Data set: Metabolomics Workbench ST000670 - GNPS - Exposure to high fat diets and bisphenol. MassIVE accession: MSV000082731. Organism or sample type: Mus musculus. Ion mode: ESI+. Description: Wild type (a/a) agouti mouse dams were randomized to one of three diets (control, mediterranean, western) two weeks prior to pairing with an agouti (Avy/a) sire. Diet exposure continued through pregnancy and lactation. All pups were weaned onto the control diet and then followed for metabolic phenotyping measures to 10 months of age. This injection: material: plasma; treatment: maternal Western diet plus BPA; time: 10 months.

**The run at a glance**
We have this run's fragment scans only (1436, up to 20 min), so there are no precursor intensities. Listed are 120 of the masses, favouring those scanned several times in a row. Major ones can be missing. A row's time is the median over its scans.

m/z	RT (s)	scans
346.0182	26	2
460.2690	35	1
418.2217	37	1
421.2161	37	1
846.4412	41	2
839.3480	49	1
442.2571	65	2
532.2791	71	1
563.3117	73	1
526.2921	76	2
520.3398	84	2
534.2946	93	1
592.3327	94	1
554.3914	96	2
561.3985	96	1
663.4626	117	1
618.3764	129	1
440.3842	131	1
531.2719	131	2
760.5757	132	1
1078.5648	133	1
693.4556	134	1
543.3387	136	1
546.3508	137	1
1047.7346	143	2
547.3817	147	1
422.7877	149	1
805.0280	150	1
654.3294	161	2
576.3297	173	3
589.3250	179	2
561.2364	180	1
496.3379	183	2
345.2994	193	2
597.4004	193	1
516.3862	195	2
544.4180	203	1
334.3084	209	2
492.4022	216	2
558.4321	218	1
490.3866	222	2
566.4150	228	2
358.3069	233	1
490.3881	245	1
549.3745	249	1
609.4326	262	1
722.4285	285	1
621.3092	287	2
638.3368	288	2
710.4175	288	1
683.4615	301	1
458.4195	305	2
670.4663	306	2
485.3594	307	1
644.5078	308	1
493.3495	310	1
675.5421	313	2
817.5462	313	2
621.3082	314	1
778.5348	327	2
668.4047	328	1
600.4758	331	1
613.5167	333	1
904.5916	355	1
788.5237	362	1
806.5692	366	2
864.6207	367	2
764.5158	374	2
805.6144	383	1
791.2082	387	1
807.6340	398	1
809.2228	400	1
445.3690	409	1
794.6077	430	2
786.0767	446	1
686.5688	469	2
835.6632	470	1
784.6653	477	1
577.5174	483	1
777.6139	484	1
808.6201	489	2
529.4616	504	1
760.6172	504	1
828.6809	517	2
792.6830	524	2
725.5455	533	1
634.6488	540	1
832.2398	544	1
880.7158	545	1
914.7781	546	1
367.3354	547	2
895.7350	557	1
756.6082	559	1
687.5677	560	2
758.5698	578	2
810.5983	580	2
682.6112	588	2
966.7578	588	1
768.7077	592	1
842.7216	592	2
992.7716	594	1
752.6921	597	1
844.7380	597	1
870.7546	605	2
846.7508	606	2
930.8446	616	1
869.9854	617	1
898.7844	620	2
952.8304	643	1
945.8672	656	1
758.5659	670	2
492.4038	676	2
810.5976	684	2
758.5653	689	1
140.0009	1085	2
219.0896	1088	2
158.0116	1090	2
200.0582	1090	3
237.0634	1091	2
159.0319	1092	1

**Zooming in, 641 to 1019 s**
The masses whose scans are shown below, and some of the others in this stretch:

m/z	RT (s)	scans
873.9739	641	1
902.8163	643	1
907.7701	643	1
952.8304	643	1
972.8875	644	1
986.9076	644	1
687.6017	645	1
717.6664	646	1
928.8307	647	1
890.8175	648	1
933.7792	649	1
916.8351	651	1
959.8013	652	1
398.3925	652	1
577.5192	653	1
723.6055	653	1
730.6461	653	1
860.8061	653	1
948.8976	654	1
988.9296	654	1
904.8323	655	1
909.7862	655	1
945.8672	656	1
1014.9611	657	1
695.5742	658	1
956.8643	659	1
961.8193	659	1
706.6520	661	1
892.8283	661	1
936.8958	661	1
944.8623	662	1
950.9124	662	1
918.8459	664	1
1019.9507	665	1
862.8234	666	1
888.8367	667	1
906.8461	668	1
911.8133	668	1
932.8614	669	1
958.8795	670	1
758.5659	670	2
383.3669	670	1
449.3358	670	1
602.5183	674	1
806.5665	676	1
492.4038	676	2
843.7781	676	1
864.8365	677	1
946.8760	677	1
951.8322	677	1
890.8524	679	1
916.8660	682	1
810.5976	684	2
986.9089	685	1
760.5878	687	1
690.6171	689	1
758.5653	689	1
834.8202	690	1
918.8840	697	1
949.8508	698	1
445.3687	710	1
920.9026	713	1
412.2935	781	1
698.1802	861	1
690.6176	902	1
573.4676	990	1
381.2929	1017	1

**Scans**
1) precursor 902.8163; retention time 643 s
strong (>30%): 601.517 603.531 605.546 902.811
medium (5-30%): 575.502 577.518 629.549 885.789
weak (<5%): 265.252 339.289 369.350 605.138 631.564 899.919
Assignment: [M+NH4]+ of TG 54:3, C57H104O6 (rule-based lipid annotation). Only the total of carbons and double bonds is known.
Peaks: 902.811 C57H108NO6+ precursor; 885.789 C57H105O6+; 629.549 C41H73O4+; 605.546 C39H73O4+; 603.531 C39H71O4+; 601.517 C39H69O4+; 577.518 C37H69O4+; 575.502 C37H67O4+

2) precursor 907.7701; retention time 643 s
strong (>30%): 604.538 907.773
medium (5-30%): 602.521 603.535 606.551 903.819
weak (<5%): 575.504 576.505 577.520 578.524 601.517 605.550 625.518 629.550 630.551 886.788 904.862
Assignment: Appears at about the same time as scan 1, and together they fit one molecule, C57H104O6, as [M+NH4]+ there and [M+Na]+ here. That would make the ion C57H104NaO6+.
Peaks: 907.773 C57H104NaO6+ precursor; 629.550 C41H73O4+; 605.550 C39H73O4+; 603.535 C39H71O4+; 577.520 C37H69O4+; 575.504 C37H67O4+

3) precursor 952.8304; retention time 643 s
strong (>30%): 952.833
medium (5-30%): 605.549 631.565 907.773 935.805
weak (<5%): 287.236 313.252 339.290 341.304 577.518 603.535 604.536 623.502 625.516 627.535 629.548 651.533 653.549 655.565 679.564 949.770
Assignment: [M+NH4]+ of TG 58:6, C61H106O6 (rule-based lipid annotation).
Peaks: 952.833 C61H110NO6+ precursor; 935.805 C61H107O6+; 907.773 C59H103O6+; 679.564 C45H75O4+; 653.549 C43H73O4+; 651.533 C43H71O4+; 631.565 C41H75O4+; 629.548 C41H73O4+; 625.516 C41H69O4+; 605.549 C39H73O4+; 603.535 C39H71O4+; 577.518 C37H69O4+; 313.252 C22H33O+

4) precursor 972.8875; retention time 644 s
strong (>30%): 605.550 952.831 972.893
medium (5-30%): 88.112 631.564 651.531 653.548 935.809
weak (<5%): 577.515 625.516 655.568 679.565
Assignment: Best ion formula, uncertain: C62H116NO6+. The selected precursor is its M+2 isotope peak.

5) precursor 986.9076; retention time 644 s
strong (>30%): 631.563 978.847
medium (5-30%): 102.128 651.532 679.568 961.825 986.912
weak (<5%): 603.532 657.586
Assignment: Ion formula C63H120NO6+; adduct and structure open. A better scan would help confirm this. Much of the strong signal is not assigned to this ion.

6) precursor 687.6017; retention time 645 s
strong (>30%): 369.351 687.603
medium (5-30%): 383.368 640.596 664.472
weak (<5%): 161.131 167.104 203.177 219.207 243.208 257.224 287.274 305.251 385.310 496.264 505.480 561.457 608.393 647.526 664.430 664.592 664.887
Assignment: Best ion formula, uncertain: C46H80NaO2+. This ion alone may not settle the call. (p = 0.50).
Peaks: 687.603 C46H80NaO2+ precursor; 385.310 C26H41O2+; 383.368 C28H47+; 369.351 C27H45+; 167.104 C8H16NaO2+

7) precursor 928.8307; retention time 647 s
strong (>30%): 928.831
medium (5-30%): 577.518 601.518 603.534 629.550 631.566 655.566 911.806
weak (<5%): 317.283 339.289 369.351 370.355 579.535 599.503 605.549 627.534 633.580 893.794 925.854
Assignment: Lipid: TG 56:4 (C59H106O6, [M+NH4]+). Sum composition; the individual chains are not resolved.
Peaks: 928.831 C59H110NO6+ precursor; 911.806 C59H107O6+; 893.794 C59H105O5+; 655.566 C43H75O4+; 631.566 C41H75O4+; 629.550 C41H73O4+; 627.534 C41H71O4+; 605.549 C39H73O4+; 603.534 C39H71O4+; 601.518 C39H69O4+; 599.503 C39H67O4+; 577.518 C37H69O4+; 369.351 C27H45+; 339.289 C21H39O3+

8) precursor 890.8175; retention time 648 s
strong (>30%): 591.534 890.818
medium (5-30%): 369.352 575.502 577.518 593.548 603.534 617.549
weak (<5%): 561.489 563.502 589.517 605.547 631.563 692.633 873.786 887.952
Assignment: Lipid: TG 53:2 (C56H104O6, [M+NH4]+). Sum composition; the individual chains are not resolved.
Peaks: 890.818 C56H108NO6+ precursor; 873.786 C56H105O6+; 631.563 C41H75O4+; 617.549 C40H73O4+; 605.547 C39H73O4+; 603.534 C39H71O4+; 593.548 C38H73O4+; 591.534 C38H71O4+; 589.517 C38H69O4+; 577.518 C37H69O4+; 575.502 C37H67O4+; 369.352 C27H45+

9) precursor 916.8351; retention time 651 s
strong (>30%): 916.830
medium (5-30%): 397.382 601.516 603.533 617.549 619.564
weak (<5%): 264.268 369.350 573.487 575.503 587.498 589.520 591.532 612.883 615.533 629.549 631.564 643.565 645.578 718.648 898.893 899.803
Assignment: Level 3: TG 55:3 | C58H106O6 | [M+NH4]+. Only the total of carbons and double bonds is known.
Peaks: 916.830 C58H110NO6+ precursor; 899.803 C58H107O6+; 643.565 C42H75O4+; 631.564 C41H75O4+; 629.549 C41H73O4+; 619.564 C40H75O4+; 617.549 C40H73O4+; 615.533 C40H71O4+; 603.533 C39H71O4+; 601.516 C39H69O4+; 591.532 C38H71O4+; 589.520 C38H69O4+; 575.503 C37H67O4+; 397.382 C29H49+; 369.350 C27H45+

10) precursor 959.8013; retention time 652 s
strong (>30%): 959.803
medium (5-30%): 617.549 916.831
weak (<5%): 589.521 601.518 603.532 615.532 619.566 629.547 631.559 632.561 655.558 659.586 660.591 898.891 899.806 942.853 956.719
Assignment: Best ion formula, uncertain: C61H108NaO6+. A better scan would help confirm this.

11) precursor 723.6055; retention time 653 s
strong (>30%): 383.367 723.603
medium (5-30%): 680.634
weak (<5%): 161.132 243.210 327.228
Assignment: Likely formula C49H80O2 ([M+Na]+, ion C49H80NaO2+). This ion alone may not settle the call. (p = 0.77).
Peaks: 723.603 C49H80NaO2+ precursor; 383.367 C28H47+

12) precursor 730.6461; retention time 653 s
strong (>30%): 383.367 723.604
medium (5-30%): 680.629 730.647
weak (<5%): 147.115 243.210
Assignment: [M+NH4]+ of C50H80O2; a weak lead is SE 28:1/22:5, CCC=CCC=CCC=CCC=CCC=CCCCCCC(=O)OC1CCC2(C)C(=CCC3C2CCC2(C)C(C(C)CCC(C)C(C)C)CCC32)C1 or something close to it. (p = 0.62). Likely class: Steroids and steroid derivatives.
Peaks: 730.647 C50H84NO2+ precursor; 680.629 C46H82NO2+; 383.367 C28H47+

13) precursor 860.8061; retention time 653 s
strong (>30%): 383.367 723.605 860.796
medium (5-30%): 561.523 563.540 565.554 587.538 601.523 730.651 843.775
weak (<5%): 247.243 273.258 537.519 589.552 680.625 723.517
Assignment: Likely formula C55H102O5 ([M+NH4]+, ion C55H106NO5+). (p = 0.88).
Peaks: 860.796 C55H106NO5+ precursor; 843.775 C55H103O5+; 587.538 C39H71O3+; 565.554 C37H73O3+; 563.540 C37H71O3+; 561.523 C37H69O3+; 383.367 C28H47+

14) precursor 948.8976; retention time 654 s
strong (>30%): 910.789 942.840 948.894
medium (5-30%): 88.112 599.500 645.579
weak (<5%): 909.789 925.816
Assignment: Ion formula C60H118NO6+; adduct and structure open. A better scan would help confirm this. Much of the strong signal is not assigned to this ion.

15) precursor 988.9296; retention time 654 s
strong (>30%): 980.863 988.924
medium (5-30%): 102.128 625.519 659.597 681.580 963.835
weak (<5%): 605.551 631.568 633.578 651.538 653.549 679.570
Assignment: Best ion formula, uncertain: C63H122NO6+. Much of the strong signal is not assigned to this ion.

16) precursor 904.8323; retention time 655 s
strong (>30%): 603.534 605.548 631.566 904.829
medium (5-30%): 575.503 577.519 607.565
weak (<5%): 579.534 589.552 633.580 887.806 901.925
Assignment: [M+NH4]+ of TG 54:2, C57H106O6 (rule-based lipid annotation). Only the total of carbons and double bonds is known.
Peaks: 904.829 C57H110NO6+ precursor; 887.806 C57H107O6+; 633.580 C41H77O4+; 631.566 C41H75O4+; 607.565 C39H75O4+; 605.548 C39H73O4+; 603.534 C39H71O4+; 579.534 C37H71O4+; 577.519 C37H69O4+; 575.503 C37H67O4+

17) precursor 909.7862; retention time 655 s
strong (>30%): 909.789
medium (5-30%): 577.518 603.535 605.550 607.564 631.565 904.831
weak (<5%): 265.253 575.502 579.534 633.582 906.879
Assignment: Comes out with scan 16, and together they fit one molecule, C57H106O6, as [M+NH4]+ there and [M+Na]+ here. The ion is then C57H106NaO6+.
Peaks: 909.789 C57H106NaO6+ precursor; 605.550 C39H73O4+; 603.535 C39H71O4+

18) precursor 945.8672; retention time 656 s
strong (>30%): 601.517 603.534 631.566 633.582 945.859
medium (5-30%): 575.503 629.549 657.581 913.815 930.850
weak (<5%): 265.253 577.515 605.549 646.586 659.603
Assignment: Best ion formula, uncertain: C60H114NO6+. The selected precursor is its M+1 isotope peak. (p = 0.80)

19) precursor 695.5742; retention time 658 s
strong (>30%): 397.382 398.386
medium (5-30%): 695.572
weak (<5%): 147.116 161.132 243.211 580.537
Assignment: A weak lead: CE 20:4, C47H76O2, [M+Na]+. This ion alone may not settle the call. (p = 0.62).
Peaks: 695.572 C47H76NaO2+ precursor; 397.382 C29H49+

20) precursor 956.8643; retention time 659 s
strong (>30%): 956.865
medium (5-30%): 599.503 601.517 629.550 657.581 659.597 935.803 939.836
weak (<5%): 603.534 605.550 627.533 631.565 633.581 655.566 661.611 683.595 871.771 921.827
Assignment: [M+NH4]+ of TG 58:4, C61H110O6 (rule-based lipid annotation). Sum composition; the individual chains are not resolved.
Peaks: 956.865 C61H114NO6+ precursor; 939.836 C61H111O6+; 921.827 C61H109O5+; 871.771 C56H103O6+; 683.595 C45H79O4+; 659.597 C43H79O4+; 657.581 C43H77O4+; 655.566 C43H75O4+; 633.581 C41H77O4+; 631.565 C41H75O4+; 629.550 C41H73O4+; 627.533 C41H71O4+; 605.550 C39H73O4+; 603.534 C39H71O4+; 601.517 C39H69O4+; 599.503 C39H67O4+

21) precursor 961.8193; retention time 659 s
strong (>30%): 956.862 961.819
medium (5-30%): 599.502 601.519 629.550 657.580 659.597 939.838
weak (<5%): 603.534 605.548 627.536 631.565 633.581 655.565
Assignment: Elutes with scan 20, and the two masses fit one molecule, C61H110O6, as [M+NH4]+ there and [M+Na]+ here. So this ion is probably C61H110NaO6+.

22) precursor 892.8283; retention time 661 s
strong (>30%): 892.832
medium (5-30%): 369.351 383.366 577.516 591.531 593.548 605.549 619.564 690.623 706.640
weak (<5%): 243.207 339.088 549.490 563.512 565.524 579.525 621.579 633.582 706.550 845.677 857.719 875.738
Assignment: Level 3: TG 53:1 | C56H106O6 | [M+NH4]+. Sum composition; the individual chains are not resolved.
Peaks: 892.832 C56H110NO6+ precursor; 633.582 C41H77O4+; 621.579 C40H77O4+; 619.564 C40H75O4+; 605.549 C39H73O4+; 593.548 C38H73O4+; 591.531 C38H71O4+; 577.516 C37H69O4+; 383.366 C28H47+; 369.351 C27H45+

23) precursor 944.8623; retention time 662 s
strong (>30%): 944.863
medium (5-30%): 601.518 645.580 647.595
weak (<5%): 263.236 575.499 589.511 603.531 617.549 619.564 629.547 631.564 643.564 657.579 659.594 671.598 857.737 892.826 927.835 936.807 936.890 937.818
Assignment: Level 3: TG 57:3 | C60H110O6 | [M+NH4]+. Sum composition; the individual chains are not resolved.
Peaks: 944.863 C60H114NO6+ precursor; 927.835 C60H111O6+; 892.826 C60H108O4+•; 671.598 C44H79O4+; 647.595 C42H79O4+; 645.580 C42H77O4+; 643.564 C42H75O4+; 631.564 C41H75O4+; 629.547 C41H73O4+; 617.549 C40H73O4+; 603.531 C39H71O4+; 601.518 C39H69O4+

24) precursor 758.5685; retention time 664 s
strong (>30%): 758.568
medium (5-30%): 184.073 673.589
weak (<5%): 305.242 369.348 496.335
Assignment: Level 3: PC 34:2 | C42H80NO8P | [M+H]+.
Peaks: 758.568 C42H81NO8P+ precursor; 184.073 C5H15NO4P+

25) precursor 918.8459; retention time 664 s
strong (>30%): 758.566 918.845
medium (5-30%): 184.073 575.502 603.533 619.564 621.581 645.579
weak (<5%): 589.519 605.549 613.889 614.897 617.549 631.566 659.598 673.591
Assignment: Level 3: TG 55:2 | C58H108O6 | [M+NH4]+.
Peaks: 918.845 C58H112NO6+ precursor; 645.579 C42H77O4+; 631.566 C41H75O4+; 621.581 C40H77O4+; 619.564 C40H75O4+; 617.549 C40H73O4+; 605.549 C39H73O4+; 603.533 C39H71O4+; 589.519 C38H69O4+; 575.502 C37H67O4+

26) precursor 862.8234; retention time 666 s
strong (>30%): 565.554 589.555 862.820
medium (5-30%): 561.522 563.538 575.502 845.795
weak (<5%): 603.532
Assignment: TG O-52:2, C55H104O5, [M+NH4]+ (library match). Belongs to ether triacylglycerol.
Peaks: 862.820 C55H108NO5+ precursor; 565.554 C37H73O3+; 561.522 C37H69O3+

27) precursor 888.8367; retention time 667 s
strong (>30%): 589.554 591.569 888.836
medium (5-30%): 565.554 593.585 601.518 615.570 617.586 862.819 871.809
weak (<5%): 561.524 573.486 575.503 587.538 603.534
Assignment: Best ion formula, uncertain: C57H110NO5+.
Peaks: 888.836 C57H110NO5+ precursor; 871.809 C57H107O5+; 862.819 C55H108NO5+; 617.586 C41H77O3+; 615.570 C41H75O3+; 593.585 C39H77O3+; 591.569 C39H75O3+; 589.554 C39H73O3+; 565.554 C37H73O3+; 561.524 C37H69O3+

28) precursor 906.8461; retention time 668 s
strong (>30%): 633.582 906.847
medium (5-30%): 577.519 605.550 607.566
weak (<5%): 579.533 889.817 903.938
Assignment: Lipid: TG 54:1 (C57H108O6, [M+NH4]+).
Peaks: 906.847 C57H112NO6+ precursor; 633.582 C41H77O4+; 607.566 C39H75O4+; 605.550 C39H73O4+; 579.533 C37H71O4+; 577.519 C37H69O4+

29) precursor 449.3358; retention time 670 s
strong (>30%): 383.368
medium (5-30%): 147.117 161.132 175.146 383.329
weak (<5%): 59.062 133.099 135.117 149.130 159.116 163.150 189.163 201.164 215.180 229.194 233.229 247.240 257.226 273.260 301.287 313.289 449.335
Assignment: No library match. Formula: undetermined. Fragments with one fitting formula: 161.132 C12H17+, 147.117 C11H15+.

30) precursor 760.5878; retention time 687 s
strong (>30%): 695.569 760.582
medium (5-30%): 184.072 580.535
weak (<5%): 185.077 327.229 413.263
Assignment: Best ion formula, uncertain: C42H83NO8P+. A better scan would help confirm this.

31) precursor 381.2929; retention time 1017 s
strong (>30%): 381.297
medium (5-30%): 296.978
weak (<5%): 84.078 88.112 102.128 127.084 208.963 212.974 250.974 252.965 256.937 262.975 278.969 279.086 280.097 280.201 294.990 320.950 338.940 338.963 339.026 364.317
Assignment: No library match. Formula: undetermined. Fragments with one fitting formula: 102.128 C6H16N+, 88.112 C5H14N+.

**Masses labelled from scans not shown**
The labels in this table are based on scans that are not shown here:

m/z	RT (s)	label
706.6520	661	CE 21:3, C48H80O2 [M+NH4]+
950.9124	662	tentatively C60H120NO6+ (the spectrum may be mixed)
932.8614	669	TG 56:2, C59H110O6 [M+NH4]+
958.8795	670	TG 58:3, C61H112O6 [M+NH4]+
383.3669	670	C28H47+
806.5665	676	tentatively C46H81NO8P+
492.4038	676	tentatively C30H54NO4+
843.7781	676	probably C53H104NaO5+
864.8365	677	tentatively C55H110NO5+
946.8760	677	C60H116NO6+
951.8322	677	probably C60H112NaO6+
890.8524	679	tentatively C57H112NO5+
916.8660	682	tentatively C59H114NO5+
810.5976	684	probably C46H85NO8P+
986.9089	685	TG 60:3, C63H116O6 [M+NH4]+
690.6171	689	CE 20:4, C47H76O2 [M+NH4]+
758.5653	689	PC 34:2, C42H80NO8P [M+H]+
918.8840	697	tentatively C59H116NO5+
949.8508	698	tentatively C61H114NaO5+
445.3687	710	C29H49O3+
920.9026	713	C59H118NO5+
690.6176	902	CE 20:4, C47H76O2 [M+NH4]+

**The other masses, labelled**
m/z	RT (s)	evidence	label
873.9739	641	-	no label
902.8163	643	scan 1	TG 54:3, C57H104O6 [M+NH4]+
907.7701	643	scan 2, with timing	probably [M+Na]+ of the molecule that gives 902.8163 (TG 54:3)
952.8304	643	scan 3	TG 58:6, C61H106O6 [M+NH4]+
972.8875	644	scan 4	perhaps an isotope peak of C62H116NO6+
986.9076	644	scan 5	probably C63H120NO6+ (the spectrum may be mixed)
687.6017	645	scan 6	tentatively C46H80NaO2+
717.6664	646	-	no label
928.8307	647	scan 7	TG 56:4, C59H106O6 [M+NH4]+
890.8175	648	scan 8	TG 53:2, C56H104O6 [M+NH4]+
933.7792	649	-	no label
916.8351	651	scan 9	TG 55:3, C58H106O6 [M+NH4]+
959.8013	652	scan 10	tentatively C61H108NaO6+
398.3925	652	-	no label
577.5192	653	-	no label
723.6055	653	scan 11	probably C49H80O2 [M+Na]+
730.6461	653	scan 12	tentatively SE 28:1/22:5 or an isomer, C50H80O2 [M+NH4]+
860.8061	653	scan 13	probably C55H102O5 [M+NH4]+
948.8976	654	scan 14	probably C60H118NO6+ (the spectrum may be mixed)
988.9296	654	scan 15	tentatively C63H122NO6+ (the spectrum may be mixed)
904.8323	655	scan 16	TG 54:2, C57H106O6 [M+NH4]+
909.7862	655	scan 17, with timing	probably [M+Na]+ of the molecule that gives 904.8323 (TG 54:2)
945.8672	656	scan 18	perhaps an isotope peak of C60H114NO6+
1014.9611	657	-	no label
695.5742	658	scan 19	tentatively CE 20:4, C47H76O2 [M+Na]+
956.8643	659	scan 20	TG 58:4, C61H110O6 [M+NH4]+
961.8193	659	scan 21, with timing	probably [M+Na]+ of the molecule that gives 956.8643 (TG 58:4)
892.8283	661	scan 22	TG 53:1, C56H106O6 [M+NH4]+
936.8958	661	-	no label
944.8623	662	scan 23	TG 57:3, C60H110O6 [M+NH4]+
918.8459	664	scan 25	TG 55:2, C58H108O6 [M+NH4]+
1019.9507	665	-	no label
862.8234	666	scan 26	putatively TG O-52:2, C55H104O5 [M+NH4]+
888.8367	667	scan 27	tentatively C57H110NO5+
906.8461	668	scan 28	TG 54:1, C57H108O6 [M+NH4]+
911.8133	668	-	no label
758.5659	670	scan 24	PC 34:2, C42H80NO8P [M+H]+
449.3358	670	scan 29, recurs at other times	no label (perhaps background, or a peak's tail)
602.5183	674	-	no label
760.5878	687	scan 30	tentatively C42H83NO8P+
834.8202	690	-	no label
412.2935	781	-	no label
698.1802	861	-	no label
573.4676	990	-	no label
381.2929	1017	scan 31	no label

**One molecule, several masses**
- At 643 s, 2 masses probably come from one molecule, TG 54:3 (C57H104O6): 902.8163 [M+NH4]+ and 907.7701 [M+Na]+.
- At 655 s, 2 masses probably come from one molecule, TG 54:2 (C57H106O6): 904.8323 [M+NH4]+ and 909.7862 [M+Na]+.
- At 659 s, 2 masses probably come from one molecule, TG 58:4 (C61H110O6): 956.8643 [M+NH4]+ and 961.8193 [M+Na]+.